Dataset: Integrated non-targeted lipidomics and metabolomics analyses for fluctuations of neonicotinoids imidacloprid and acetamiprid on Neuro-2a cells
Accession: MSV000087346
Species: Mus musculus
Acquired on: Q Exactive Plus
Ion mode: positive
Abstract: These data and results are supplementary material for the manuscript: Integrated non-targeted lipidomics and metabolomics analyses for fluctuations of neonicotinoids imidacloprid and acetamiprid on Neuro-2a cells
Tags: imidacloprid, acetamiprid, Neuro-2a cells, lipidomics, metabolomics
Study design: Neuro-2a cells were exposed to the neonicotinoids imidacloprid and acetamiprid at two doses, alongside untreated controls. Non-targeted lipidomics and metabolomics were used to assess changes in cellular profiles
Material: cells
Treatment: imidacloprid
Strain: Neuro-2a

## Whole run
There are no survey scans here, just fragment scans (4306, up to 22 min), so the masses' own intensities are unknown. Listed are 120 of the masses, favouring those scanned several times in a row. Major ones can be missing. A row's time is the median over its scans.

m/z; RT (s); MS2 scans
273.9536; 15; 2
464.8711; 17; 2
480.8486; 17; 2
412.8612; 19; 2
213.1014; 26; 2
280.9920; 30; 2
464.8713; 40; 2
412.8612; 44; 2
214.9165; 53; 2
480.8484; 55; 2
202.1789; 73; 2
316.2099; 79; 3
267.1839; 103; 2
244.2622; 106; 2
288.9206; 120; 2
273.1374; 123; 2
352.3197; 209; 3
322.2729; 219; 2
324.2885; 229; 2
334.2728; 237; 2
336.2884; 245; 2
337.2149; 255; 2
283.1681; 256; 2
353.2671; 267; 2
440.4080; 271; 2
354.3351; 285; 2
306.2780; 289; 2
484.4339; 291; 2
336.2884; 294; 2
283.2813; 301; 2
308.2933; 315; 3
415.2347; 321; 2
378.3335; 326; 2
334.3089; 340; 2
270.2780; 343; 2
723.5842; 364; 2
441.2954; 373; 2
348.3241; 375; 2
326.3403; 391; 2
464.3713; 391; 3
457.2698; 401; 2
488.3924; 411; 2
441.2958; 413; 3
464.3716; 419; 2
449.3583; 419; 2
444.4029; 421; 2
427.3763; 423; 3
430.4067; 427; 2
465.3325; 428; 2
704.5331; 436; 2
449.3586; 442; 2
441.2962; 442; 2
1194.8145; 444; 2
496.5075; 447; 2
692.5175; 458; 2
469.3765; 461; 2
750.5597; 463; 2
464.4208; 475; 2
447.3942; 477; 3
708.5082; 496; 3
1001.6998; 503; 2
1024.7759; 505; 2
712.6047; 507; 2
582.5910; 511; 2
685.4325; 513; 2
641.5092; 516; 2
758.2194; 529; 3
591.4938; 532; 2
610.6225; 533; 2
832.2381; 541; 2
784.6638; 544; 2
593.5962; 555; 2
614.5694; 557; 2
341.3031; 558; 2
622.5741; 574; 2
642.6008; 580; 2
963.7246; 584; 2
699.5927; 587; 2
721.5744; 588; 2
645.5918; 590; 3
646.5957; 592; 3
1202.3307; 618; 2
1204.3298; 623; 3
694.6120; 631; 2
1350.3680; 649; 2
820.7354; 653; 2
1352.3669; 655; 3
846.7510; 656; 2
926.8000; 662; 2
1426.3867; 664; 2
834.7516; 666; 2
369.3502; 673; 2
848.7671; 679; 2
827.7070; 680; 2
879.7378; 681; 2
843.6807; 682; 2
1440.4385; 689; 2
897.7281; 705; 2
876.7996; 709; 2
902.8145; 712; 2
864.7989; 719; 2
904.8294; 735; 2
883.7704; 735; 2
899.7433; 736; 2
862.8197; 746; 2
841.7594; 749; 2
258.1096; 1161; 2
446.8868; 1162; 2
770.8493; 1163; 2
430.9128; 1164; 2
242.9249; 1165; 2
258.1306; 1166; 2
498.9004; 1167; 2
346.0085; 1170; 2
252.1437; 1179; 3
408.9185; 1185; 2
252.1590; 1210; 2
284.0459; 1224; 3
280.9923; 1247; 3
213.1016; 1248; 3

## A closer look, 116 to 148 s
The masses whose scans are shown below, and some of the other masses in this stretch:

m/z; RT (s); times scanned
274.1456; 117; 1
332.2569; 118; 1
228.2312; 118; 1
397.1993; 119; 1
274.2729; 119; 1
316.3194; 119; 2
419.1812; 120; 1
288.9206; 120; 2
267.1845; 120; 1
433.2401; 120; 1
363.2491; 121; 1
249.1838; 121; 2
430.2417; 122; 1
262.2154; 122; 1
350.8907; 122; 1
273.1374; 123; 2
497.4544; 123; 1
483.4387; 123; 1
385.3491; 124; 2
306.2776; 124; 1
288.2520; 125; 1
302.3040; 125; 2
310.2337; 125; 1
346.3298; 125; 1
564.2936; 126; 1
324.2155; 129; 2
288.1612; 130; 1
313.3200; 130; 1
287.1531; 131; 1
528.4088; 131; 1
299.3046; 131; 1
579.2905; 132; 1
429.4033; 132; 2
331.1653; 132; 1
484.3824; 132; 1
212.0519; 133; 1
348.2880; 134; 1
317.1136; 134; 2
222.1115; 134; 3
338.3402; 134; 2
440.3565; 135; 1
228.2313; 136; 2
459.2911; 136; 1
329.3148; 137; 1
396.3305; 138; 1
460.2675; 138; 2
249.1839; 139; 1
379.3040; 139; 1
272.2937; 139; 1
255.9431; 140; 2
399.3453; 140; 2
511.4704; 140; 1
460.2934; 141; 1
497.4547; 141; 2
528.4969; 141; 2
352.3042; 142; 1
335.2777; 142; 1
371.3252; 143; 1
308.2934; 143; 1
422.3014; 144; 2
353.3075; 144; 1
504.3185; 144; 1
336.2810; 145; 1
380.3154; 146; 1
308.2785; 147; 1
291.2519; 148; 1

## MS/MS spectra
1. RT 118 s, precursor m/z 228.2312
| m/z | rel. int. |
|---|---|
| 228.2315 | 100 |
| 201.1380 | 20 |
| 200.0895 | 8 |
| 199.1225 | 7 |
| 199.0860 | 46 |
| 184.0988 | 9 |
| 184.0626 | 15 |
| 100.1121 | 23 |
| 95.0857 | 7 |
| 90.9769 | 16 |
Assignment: Tentative composition C14H30NO+. This spectrum alone may not be enough to confirm it.

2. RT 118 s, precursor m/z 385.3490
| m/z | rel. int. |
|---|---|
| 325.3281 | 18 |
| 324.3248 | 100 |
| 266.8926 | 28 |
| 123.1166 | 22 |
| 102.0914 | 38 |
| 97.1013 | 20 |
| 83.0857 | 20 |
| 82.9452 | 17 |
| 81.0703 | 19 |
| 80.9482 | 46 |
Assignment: Ion formula C23H46NO3+; adduct and structure open. The selected precursor is its M+1 isotope peak. Estimated probability 0.91.

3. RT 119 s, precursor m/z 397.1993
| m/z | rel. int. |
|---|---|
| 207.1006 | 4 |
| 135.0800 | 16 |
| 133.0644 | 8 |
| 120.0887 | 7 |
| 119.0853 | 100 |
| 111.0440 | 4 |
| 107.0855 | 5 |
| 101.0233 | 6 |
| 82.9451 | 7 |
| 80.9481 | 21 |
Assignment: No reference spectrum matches. Tentative formulas, best first: C24H29O5+, score 0.54. If C24H29O5+: assigned ions: 207.1006 C12H15O3+, 135.0800 C9H11O+, 133.0644 C9H9O+, 119.0853 C9H11+, 111.0440 C6H7O2+, 107.0855 C8H11+, 101.0233 C4H5O3+.

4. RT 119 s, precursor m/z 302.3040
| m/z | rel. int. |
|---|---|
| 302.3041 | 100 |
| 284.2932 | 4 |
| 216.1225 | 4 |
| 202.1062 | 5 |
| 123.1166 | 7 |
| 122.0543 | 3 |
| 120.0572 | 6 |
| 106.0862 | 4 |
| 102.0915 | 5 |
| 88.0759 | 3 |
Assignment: Ion formula C18H40NO2+; adduct and structure open.

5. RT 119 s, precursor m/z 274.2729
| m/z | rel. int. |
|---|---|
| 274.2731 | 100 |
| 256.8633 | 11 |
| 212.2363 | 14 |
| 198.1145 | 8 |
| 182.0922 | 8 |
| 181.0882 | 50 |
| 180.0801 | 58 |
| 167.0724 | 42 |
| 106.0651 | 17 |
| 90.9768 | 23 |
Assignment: Tentative composition C16H36NO2+. This spectrum alone may not be enough to confirm it.

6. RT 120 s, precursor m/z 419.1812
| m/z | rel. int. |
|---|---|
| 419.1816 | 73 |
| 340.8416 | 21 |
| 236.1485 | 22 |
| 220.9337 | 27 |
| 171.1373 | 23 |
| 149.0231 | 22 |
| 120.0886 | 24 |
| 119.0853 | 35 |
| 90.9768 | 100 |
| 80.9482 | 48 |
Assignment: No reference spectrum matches. Formula: undetermined. Fragments with one fitting formula: 119.0853 C9H11+.

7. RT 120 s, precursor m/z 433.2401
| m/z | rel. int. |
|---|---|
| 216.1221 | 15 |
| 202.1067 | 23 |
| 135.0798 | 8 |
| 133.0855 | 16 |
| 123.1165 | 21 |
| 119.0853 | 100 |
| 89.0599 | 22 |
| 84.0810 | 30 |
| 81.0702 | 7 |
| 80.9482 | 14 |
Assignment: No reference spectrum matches. Formula: undetermined. Fragments with one fitting formula: 119.0853 C9H11+, 89.0599 C4H9O2+, 84.0810 C5H10N+, 81.0702 C6H9+.

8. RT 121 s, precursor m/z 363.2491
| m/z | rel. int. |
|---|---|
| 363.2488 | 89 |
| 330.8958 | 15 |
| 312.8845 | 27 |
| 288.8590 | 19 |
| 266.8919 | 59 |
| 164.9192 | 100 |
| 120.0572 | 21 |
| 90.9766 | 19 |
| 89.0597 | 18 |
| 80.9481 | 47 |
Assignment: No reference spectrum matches. Formula: undetermined. Fragments with one fitting formula: 89.0597 C4H9O2+.

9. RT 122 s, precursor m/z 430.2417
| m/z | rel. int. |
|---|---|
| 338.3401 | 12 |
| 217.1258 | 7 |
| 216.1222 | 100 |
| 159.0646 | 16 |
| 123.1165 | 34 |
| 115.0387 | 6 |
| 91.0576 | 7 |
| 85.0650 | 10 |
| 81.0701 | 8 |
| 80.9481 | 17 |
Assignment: Tentatively COC(=O)CCC(=O)OCCN1C(C)(C)CC(OC(=O)CCC(=O)OC)CC1(C)C or a related isomer (C21H35NO8, [M+H]+). Estimated probability 0.50.
Fragment ions:
- 216.1222: C10H18NO4+
- 159.0646: C7H11O4+
- 115.0387: C5H7O3+
- 85.0650: C5H9O+
- 81.0701: C6H9+
Structure candidates for C21H35NO8 [M+H]+, most likely first:
- COC(=O)CCC(=O)OCCN1C(C)(C)CC(OC(=O)CCC(=O)OC)CC1(C)C (0.27)
- CC1(C)CC(OC(=O)CCCC(=O)O)CC(C)(C)N1CCOC(=O)CCCC(=O)O (in silico) (0.06)
- other (0.67)

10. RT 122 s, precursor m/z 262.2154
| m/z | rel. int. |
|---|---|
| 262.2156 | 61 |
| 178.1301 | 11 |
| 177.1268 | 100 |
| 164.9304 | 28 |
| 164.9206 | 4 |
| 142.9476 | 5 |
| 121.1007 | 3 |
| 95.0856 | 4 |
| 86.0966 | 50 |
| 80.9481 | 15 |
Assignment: Likely formula C17H27NO ([M+H]+, ion C17H28NO+). Estimated probability 0.73.
Fragment ions:
- 262.2156: precursor
- 177.1268: C12H17O+
- 86.0966: C5H12N+

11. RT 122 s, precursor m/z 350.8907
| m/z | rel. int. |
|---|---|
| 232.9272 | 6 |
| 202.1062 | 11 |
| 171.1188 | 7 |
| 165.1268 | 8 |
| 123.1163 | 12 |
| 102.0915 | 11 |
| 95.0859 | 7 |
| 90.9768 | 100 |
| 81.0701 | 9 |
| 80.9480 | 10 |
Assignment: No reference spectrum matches. Formula: undetermined. Fragments with one fitting formula: 102.0915 C5H12NO+, 95.0859 C7H11+, 81.0701 C6H9+.

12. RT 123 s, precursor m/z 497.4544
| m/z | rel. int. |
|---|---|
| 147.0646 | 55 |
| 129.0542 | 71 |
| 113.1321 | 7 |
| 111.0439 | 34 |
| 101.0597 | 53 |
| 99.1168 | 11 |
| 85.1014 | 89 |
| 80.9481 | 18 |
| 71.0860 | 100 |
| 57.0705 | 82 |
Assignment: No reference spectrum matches. Tentative formulas, best first: C31H61O4+, score 0.87. The first would be C31H60O4 as [M+H]+. If C31H61O4+: peaks explained: 147.0646 C6H11O4+, 129.0542 C6H9O3+, 113.1321 C8H17+, 111.0439 C6H7O2+, 101.0597 C5H9O2+, 99.1168 C7H15+, 85.1014 C6H13+, 71.0860 C5H11+, 57.0705 C4H9+.

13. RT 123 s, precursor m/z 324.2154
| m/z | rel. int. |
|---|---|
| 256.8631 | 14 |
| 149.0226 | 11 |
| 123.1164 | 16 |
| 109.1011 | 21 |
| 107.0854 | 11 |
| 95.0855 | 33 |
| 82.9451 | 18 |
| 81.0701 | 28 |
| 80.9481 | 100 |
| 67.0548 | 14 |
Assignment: Tentative composition C18H30NO4+. Estimated probability 0.60.
Fragment ions:
- 149.0226: C8H5O3+
- 109.1011: C8H13+
- 107.0854: C8H11+
- 95.0855: C7H11+
- 81.0701: C6H9+
- 67.0548: C5H7+

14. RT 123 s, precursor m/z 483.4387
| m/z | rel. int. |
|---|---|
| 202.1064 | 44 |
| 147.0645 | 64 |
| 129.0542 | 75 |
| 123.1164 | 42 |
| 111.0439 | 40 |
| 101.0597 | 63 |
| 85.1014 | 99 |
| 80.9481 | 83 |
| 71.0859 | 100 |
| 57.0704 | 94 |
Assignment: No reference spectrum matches. Formula: undetermined. Fragments with one fitting formula: 101.0597 C5H9O2+, 85.1014 C6H13+, 71.0859 C5H11+, 57.0704 C4H9+.

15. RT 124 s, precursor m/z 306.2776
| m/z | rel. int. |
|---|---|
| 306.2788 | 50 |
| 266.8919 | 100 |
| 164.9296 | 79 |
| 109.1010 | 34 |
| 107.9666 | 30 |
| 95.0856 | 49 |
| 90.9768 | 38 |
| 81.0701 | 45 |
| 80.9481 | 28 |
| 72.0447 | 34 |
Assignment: Tentative composition C20H36NO+.

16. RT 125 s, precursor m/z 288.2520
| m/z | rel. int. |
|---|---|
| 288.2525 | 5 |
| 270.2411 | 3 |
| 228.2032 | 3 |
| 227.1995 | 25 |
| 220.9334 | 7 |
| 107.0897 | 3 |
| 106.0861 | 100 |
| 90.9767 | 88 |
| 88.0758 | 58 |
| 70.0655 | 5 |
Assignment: Lauryl diethanolamide, CCCCCCCCCCCC(=O)N(CCO)CCO or a close isomer (C16H33NO3, [M+H]+). Estimated probability 0.94. Class: Fatty Acyls.
Fragment ions:
- 288.2525: precursor
- 227.1995: C14H27O2+
- 106.0861: C4H12NO2+
- 88.0758: C4H10NO+
- 70.0655: C4H8N+

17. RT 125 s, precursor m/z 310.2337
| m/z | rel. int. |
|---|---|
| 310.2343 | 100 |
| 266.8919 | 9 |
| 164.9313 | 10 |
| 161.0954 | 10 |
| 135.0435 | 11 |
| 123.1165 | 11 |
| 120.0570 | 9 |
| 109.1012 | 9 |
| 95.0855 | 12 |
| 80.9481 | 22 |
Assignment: Elutes with scan 16, and the two masses fit one molecule, C16H33NO3, as [M+H]+ there and [M+Na]+ here. That would make the ion C16H33NNaO3+.

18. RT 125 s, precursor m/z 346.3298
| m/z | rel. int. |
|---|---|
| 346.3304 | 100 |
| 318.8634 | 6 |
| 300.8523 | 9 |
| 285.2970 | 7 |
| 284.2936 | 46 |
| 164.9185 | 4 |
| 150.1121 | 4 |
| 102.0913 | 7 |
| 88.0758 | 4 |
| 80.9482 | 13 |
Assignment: Likely 2-[2-(2-hydroxyethoxy)ethyl-tetradecylamino]ethanol, CCCCCCCCCCCCCCN(CCO)CCOCCO or a close isomer (C20H43NO3, [M+H]+). Estimated probability 0.73. Class: Organonitrogen compounds.
Fragment ions:
- 346.3304: precursor
- 284.2936: C18H38NO+
- 150.1121: C6H16NO3+
- 102.0913: C5H12NO+
- 88.0758: C4H10NO+

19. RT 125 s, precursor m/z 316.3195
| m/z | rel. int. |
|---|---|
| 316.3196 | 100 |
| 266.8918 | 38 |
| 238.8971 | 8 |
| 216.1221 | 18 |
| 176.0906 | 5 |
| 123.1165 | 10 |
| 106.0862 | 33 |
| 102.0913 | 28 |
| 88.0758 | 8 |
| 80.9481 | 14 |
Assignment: Ion formula C19H42NO2+; adduct and structure open. Estimated probability 0.96.

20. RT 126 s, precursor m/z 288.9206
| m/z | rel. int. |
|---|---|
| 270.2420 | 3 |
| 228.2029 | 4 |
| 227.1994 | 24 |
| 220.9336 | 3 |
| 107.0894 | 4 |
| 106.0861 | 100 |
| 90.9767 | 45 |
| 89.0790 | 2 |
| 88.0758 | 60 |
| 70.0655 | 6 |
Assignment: Reads as inorganic or metal-containing ion. Estimated probability 0.80.

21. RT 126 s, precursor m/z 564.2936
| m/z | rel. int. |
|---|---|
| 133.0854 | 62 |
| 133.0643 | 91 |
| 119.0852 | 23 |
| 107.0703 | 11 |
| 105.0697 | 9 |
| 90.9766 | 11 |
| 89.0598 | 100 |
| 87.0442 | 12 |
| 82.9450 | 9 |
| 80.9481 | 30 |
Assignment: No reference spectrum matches. Formula: undetermined. Fragments with one fitting formula: 119.0852 C9H11+, 107.0703 C4H11O3+, 105.0697 C8H9+, 89.0598 C4H9O2+, 87.0442 C4H7O2+.

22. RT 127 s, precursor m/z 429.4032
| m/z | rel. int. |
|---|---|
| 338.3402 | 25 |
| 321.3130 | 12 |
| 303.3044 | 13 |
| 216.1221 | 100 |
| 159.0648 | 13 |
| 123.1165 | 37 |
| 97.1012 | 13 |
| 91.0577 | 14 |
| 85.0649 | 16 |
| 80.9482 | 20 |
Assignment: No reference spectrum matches. Formula: undetermined. Mass differences fit C3H9NO2 to 338.3402. Fragments with one fitting formula: 97.1012 C7H13+, 85.0649 C5H9O+.

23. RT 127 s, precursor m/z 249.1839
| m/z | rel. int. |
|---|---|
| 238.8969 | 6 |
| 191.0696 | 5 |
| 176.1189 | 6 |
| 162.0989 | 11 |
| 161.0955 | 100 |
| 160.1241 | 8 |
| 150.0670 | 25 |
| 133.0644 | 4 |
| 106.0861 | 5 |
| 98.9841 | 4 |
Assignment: Likely formula C16H24O2 ([M+H]+, ion C16H25O2+). Estimated probability 0.86.
Fragment ions:
- 161.0955: C11H13O+
- 150.0670: C9H10O2+•

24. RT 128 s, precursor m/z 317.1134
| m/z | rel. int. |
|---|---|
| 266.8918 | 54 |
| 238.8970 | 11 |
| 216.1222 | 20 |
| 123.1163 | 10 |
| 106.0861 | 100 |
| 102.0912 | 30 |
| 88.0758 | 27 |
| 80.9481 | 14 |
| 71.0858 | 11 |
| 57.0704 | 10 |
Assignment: Tentative composition C16H17N2O5+. This spectrum alone may not be enough to confirm it.

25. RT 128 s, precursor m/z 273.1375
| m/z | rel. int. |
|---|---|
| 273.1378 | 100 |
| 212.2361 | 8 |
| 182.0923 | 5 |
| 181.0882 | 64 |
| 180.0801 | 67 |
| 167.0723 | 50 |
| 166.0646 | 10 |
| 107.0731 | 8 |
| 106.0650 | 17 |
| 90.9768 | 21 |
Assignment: Tentative composition C19H17N2+. Estimated probability 0.66.
Fragment ions:
- 273.1378: precursor
- 181.0882: C13H11N+•
- 180.0801: C13H10N+
- 167.0723: C12H9N+•
- 166.0646: C12H8N+
- 107.0731: C7H9N+•
- 106.0650: C7H8N+
Structure candidates for C19H16N2 [M+H]+, most likely first:
- N-methyl-N-phenylcarbazol-9-amine, CN(c1ccccc1)n1c2ccccc2c2ccccc21 (0.44)
- other (0.56)

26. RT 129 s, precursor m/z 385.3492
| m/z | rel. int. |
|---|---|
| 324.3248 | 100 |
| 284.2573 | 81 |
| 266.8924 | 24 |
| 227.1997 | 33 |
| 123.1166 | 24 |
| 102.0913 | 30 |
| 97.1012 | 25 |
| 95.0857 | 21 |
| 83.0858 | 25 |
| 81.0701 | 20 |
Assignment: Tentative composition C23H46NO3+. The selected precursor is its M+1 isotope peak. Estimated probability 0.82.

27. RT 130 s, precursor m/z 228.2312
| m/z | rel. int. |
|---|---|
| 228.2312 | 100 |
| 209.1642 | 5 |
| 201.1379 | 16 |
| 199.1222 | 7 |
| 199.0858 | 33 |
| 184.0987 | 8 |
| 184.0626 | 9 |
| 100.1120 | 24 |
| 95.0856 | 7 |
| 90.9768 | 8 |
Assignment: Tentative composition C14H30NO+. This spectrum alone may not be enough to confirm it.

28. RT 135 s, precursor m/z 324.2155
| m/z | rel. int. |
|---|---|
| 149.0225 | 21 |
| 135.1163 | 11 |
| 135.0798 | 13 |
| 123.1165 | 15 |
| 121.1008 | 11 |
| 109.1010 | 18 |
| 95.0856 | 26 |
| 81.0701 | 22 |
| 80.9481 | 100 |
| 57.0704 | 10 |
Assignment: Tentative composition C18H30NO4+. Estimated probability 0.60.
Fragment ions:
- 149.0225: C8H5O3+
- 135.1163: C10H15+
- 135.0798: C9H11O+
- 109.1010: C8H13+
- 95.0856: C7H11+
- 81.0701: C6H9+
- 57.0704: C4H9+

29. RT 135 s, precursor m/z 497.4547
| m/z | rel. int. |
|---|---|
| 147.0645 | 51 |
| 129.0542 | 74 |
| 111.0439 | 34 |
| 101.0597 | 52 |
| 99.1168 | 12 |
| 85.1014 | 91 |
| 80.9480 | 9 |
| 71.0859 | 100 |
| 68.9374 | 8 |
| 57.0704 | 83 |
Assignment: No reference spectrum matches. Tentative formulas, best first: C31H61O4+, score 0.87. The first would be C31H60O4 as [M+H]+. If C31H61O4+: fragments: 147.0645 C6H11O4+, 129.0542 C6H9O3+, 111.0439 C6H7O2+, 101.0597 C5H9O2+, 99.1168 C7H15+, 85.1014 C6H13+, 71.0859 C5H11+, 57.0704 C4H9+.

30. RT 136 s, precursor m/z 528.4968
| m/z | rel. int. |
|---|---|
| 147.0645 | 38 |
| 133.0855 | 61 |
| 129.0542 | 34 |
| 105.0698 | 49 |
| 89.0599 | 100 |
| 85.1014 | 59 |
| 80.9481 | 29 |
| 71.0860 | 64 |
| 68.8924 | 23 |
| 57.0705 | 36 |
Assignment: Tentative composition C32H66NO4+. This ion alone may not settle the call. Estimated probability 0.58.
Fragment ions:
- 147.0645: C6H11O4+
- 129.0542: C6H9O3+
- 105.0698: C8H9+
- 85.1014: C6H13+
- 71.0860: C5H11+
- 57.0705: C4H9+

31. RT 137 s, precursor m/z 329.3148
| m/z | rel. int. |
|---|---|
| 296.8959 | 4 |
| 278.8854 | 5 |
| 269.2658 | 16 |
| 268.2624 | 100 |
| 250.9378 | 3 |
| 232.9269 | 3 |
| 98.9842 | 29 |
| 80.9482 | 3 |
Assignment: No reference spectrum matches. Tentative formulas, best first: C19H41N2O2+, score 0.20.

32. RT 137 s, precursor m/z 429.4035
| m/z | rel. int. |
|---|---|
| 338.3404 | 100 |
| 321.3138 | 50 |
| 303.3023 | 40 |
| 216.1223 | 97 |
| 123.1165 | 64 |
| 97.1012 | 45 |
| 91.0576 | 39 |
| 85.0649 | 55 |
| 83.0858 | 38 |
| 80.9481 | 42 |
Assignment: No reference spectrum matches. Formula: undetermined. Mass differences fit C3H9NO2 to 338.3404. Fragments with one fitting formula: 97.1012 C7H13+, 85.0649 C5H9O+, 83.0858 C6H11+.

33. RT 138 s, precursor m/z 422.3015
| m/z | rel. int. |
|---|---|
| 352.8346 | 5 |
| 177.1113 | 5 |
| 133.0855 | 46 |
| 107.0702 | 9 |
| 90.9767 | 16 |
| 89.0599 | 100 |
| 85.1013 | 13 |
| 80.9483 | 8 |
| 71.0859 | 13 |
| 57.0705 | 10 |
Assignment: Ion formula C23H45KNO3+; adduct and structure open. This ion alone may not settle the call. Estimated probability 0.91.
Fragment ions:
- 107.0702: C4H11O3+
- 85.1013: C6H13+
- 71.0859: C5H11+
- 57.0705: C4H9+

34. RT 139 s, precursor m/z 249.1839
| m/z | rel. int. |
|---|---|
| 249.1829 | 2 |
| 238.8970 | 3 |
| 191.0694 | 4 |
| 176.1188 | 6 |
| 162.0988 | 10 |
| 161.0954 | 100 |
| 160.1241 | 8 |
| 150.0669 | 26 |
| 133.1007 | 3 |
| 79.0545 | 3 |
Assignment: Likely formula C16H24O2 ([M+H]+, ion C16H25O2+). Estimated probability 0.86.
Fragment ions:
- 249.1829: precursor
- 161.0954: C11H13O+
- 150.0669: C9H10O2+•

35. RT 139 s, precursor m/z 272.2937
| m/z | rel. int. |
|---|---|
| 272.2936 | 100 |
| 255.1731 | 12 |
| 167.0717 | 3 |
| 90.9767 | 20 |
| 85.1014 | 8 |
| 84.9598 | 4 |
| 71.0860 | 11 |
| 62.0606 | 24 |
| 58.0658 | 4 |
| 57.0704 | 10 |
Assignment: Likely formula C17H37NO ([M+H]+, ion C17H38NO+). Estimated probability 0.94.
Fragment ions:
- 272.2936: precursor
- 85.1014: C6H13+
- 71.0860: C5H11+
- 62.0606: C2H8NO+
- 58.0658: C3H8N+
- 57.0704: C4H9+

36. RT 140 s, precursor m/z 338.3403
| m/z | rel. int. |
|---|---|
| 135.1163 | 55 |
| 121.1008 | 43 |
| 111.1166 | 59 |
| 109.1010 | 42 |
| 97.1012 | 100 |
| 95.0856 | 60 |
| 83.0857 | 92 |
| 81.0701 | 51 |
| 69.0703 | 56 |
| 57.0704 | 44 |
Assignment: FA 22:1 amide, C22H43NO, [M+H]+ (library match). Class: fatty acid amide.
Fragment ions:
- 135.1163: C10H15+
- 111.1166: C8H15+
- 109.1010: C8H13+
- 97.1012: C7H13+
- 95.0856: C7H11+
- 83.0857: C6H11+
- 81.0701: C6H9+
- 69.0703: C5H9+
- 57.0704: C4H9+

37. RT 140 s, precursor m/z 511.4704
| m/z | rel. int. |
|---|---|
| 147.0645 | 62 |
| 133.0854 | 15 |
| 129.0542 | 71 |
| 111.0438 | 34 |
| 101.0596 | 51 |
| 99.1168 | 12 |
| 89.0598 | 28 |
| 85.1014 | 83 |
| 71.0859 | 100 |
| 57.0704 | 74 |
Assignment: Ion formula C32H63O4+; adduct and structure open. Estimated probability 0.96. Class: Fatty Acyls. This scan alone may not settle the call.
Fragment ions:
- 147.0645: C6H11O4+
- 129.0542: C6H9O3+
- 111.0438: C6H7O2+
- 101.0596: C5H9O2+
- 99.1168: C7H15+
- 85.1014: C6H13+
- 71.0859: C5H11+
- 57.0704: C4H9+

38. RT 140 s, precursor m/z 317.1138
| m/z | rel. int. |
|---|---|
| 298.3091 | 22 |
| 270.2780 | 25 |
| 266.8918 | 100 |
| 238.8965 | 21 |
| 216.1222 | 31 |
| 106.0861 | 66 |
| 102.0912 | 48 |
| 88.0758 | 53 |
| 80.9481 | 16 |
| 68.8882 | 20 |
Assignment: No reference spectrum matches. Formula: undetermined. Fragments with one fitting formula: 106.0861 C4H12NO2+, 88.0758 C4H10NO+.

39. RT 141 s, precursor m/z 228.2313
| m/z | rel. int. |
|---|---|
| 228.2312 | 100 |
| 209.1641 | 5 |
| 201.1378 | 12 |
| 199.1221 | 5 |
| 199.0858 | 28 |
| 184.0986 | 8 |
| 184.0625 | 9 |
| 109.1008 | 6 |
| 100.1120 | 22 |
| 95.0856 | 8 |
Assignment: Tentative composition C14H30NO+. This spectrum alone may not be enough to confirm it.

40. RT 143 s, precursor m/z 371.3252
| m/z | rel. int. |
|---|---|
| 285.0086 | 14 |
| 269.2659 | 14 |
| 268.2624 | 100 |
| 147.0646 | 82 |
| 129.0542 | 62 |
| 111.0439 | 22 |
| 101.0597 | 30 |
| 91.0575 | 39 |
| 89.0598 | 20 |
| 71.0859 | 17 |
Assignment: Tentative composition C21H43N2O3+. Estimated probability 0.77.
Fragment ions:
- 268.2624: C17H34NO+
- 129.0542: C6H9O3+
- 111.0439: C6H7O2+
- 101.0597: C5H9O2+
- 71.0859: C5H11+

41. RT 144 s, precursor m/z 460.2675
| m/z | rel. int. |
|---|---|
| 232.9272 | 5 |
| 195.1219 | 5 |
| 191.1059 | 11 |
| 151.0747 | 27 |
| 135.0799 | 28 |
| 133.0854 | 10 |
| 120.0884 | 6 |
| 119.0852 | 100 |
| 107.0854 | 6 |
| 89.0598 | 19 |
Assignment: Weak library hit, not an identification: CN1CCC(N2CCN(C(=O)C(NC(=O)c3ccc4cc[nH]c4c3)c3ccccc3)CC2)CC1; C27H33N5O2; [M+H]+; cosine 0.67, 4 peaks. Tentative formulas, best first: C26H38NO6+, score 0.77. If C26H38NO6+: fragments: 195.1219 C8H19O5+, 191.1059 C12H15O2+, 151.0747 C9H11O2+, 135.0799 C9H11O+, 119.0852 C9H11+, 107.0854 C8H11+.

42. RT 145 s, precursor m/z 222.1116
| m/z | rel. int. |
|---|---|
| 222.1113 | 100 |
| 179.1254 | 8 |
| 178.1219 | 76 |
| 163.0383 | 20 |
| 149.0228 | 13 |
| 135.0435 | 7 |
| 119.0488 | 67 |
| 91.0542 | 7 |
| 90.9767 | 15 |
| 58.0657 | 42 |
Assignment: Ion formula C12H16NO3+; adduct and structure open. Estimated probability 1.00.
Fragment ions:
- 222.1113: precursor
- 178.1219: C11H16NO+
- 163.0383: C9H7O3+
- 149.0228: C8H5O3+
- 135.0435: C8H7O2+
- 119.0488: C8H7O+
- 91.0542: C7H7+
- 58.0657: C3H8N+
Structure candidates for C12H16NO3 [M]+, most likely first:
- C[N+](C)(C)CC(=O)c1ccc(C(=O)O)cc1 (in silico) (0.09)
- C[N+](C)(C)C(C(=O)O)C(=O)c1ccccc1 (in silico) (0.07)
- other (0.84)

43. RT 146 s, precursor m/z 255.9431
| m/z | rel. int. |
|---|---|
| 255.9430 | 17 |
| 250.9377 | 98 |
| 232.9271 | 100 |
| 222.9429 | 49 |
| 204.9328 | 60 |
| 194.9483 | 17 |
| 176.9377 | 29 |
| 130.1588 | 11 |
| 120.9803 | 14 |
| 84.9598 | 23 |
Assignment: Reads as inorganic or metal-containing ion. Estimated probability 0.80.

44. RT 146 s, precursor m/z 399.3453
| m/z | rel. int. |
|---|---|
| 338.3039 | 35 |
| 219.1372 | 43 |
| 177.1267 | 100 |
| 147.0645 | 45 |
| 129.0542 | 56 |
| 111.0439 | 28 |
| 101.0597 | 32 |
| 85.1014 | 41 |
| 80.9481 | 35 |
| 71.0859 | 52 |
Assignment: Likely formula C24H46O4 ([M+H]+, ion C24H47O4+). Estimated probability 0.73.
Fragment ions:
- 177.1267: C12H17O+
- 147.0645: C6H11O4+
- 129.0542: C6H9O3+
- 111.0439: C6H7O2+
- 101.0597: C5H9O2+
- 85.1014: C6H13+
- 71.0859: C5H11+

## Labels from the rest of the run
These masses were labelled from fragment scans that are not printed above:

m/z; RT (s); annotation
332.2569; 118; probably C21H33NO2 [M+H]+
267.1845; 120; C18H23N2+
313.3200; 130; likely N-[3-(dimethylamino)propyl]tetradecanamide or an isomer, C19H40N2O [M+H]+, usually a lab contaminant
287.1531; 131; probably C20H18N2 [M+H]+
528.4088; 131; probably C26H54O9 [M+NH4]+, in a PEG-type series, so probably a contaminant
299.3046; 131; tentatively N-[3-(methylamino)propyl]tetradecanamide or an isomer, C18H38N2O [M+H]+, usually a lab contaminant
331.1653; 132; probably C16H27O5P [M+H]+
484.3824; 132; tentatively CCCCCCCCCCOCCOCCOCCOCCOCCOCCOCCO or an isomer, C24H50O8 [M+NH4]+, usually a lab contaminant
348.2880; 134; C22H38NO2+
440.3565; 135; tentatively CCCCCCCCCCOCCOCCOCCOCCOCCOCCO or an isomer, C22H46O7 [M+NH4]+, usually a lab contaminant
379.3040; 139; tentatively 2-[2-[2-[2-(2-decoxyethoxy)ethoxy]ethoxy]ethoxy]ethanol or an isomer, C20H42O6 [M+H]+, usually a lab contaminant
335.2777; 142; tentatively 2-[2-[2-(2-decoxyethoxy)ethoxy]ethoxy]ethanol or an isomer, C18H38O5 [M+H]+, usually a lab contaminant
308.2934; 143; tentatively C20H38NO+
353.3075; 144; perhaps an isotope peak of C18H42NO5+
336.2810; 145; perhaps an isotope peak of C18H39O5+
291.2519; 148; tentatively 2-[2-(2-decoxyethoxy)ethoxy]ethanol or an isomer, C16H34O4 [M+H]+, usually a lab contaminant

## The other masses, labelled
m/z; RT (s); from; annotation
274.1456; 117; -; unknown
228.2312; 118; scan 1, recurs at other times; tentatively C14H30NO+ (perhaps background, or a peak's tail)
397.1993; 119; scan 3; unknown
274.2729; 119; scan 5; tentatively C16H36NO2+
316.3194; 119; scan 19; C19H42NO2+
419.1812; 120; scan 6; unknown
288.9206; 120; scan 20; probably an inorganic or metal-containing ion
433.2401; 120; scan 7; unknown
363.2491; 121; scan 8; unknown
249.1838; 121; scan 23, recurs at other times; probably C16H24O2 [M+H]+ (perhaps background, or a peak's tail)
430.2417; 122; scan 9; tentatively COC(=O)CCC(=O)OCCN1C(C)(C)CC(OC(=O)CCC(=O)OC)CC1(C)C or an isomer, C21H35NO8 [M+H]+, usually a lab contaminant
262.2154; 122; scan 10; probably C17H27NO [M+H]+
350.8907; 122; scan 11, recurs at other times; unknown (perhaps background, or a peak's tail)
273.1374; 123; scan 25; tentatively C19H17N2+
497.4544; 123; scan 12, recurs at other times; unknown (perhaps background, or a peak's tail)
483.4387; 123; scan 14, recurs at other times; unknown (perhaps background, or a peak's tail)
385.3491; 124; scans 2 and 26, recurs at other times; perhaps an isotope peak of C23H46NO3+ (perhaps background, or a peak's tail)
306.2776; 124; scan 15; tentatively C20H36NO+
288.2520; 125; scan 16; Lauryl diethanolamide or an isomer, C16H33NO3 [M+H]+, usually a lab contaminant
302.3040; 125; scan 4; probably C18H40NO2+
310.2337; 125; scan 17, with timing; probably [M+Na]+ of the molecule that gives 288.2520 (Lauryl diethanolamide or an isomer), usually a lab contaminant
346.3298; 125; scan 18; likely 2-[2-(2-hydroxyethoxy)ethyl-tetradecylamino]ethanol or an isomer, C20H43NO3 [M+H]+, usually a lab contaminant
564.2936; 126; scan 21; unknown
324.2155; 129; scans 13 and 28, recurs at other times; tentatively C18H30NO4+ (perhaps background, or a peak's tail)
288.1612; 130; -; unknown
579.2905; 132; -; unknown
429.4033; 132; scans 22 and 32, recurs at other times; unknown (perhaps background, or a peak's tail)
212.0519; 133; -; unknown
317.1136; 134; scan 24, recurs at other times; tentatively C16H17N2O5+ (perhaps background, or a peak's tail)
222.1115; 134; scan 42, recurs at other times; C12H16NO3+ (perhaps background, or a peak's tail)
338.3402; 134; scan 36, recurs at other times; putatively FA 22:1 amide, C22H43NO [M+H]+, usually a lab contaminant (perhaps background, or a peak's tail)
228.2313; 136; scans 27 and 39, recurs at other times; tentatively C14H30NO+ (perhaps background, or a peak's tail)
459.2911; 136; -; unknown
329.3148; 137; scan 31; unknown
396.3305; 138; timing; probably [M+NH4]+ of the molecule that gives 379.3040 (C20H42O6), usually a lab contaminant
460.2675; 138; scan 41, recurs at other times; unknown (perhaps background, or a peak's tail)
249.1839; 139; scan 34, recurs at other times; probably C16H24O2 [M+H]+ (perhaps background, or a peak's tail)
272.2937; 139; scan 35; probably C17H37NO [M+H]+
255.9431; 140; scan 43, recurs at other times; probably an inorganic or metal-containing ion (perhaps background, or a peak's tail)
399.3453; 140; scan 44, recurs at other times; probably C24H46O4 [M+H]+ (perhaps background, or a peak's tail)
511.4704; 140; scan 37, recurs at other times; probably C32H63O4+ (perhaps background, or a peak's tail)
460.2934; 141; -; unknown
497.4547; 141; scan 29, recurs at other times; unknown (perhaps background, or a peak's tail)
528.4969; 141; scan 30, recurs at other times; tentatively C32H66NO4+ (perhaps background, or a peak's tail)
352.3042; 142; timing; probably [M+NH4]+ of the molecule that gives 335.2777 (C18H38O5), usually a lab contaminant
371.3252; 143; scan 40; tentatively C21H43N2O3+
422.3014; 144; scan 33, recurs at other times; probably C23H45KNO3+ (perhaps background, or a peak's tail)
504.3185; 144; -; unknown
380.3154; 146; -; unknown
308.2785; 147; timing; probably [M+NH4]+ of the molecule that gives 291.2519 (tentatively 2-[2-(2-decoxyethoxy)ethoxy]ethanol or an isomer), usually a lab contaminant

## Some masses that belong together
- At 125 s, 2 masses probably come from one molecule, Lauryl diethanolamide or an isomer (C16H33NO3), usually a lab contaminant: 288.2520 [M+H]+ and 310.2337 [M+Na]+.
- At 139 s, 2 masses probably come from one molecule, tentatively 2-[2-[2-[2-(2-decoxyethoxy)ethoxy]ethoxy]ethoxy]ethanol or an isomer (C20H42O6), usually a lab contaminant: 379.3040 [M+H]+ and 396.3305 [M+NH4]+.
- At 142 s, 2 masses probably come from one molecule, tentatively 2-[2-[2-(2-decoxyethoxy)ethoxy]ethoxy]ethanol or an isomer (C18H38O5), usually a lab contaminant: 335.2777 [M+H]+ and 352.3042 [M+NH4]+.
- At 148 s, 2 masses probably come from one molecule, tentatively 2-[2-(2-decoxyethoxy)ethoxy]ethanol or an isomer (C16H34O4), usually a lab contaminant: 291.2519 [M+H]+ and 308.2785 [M+NH4]+.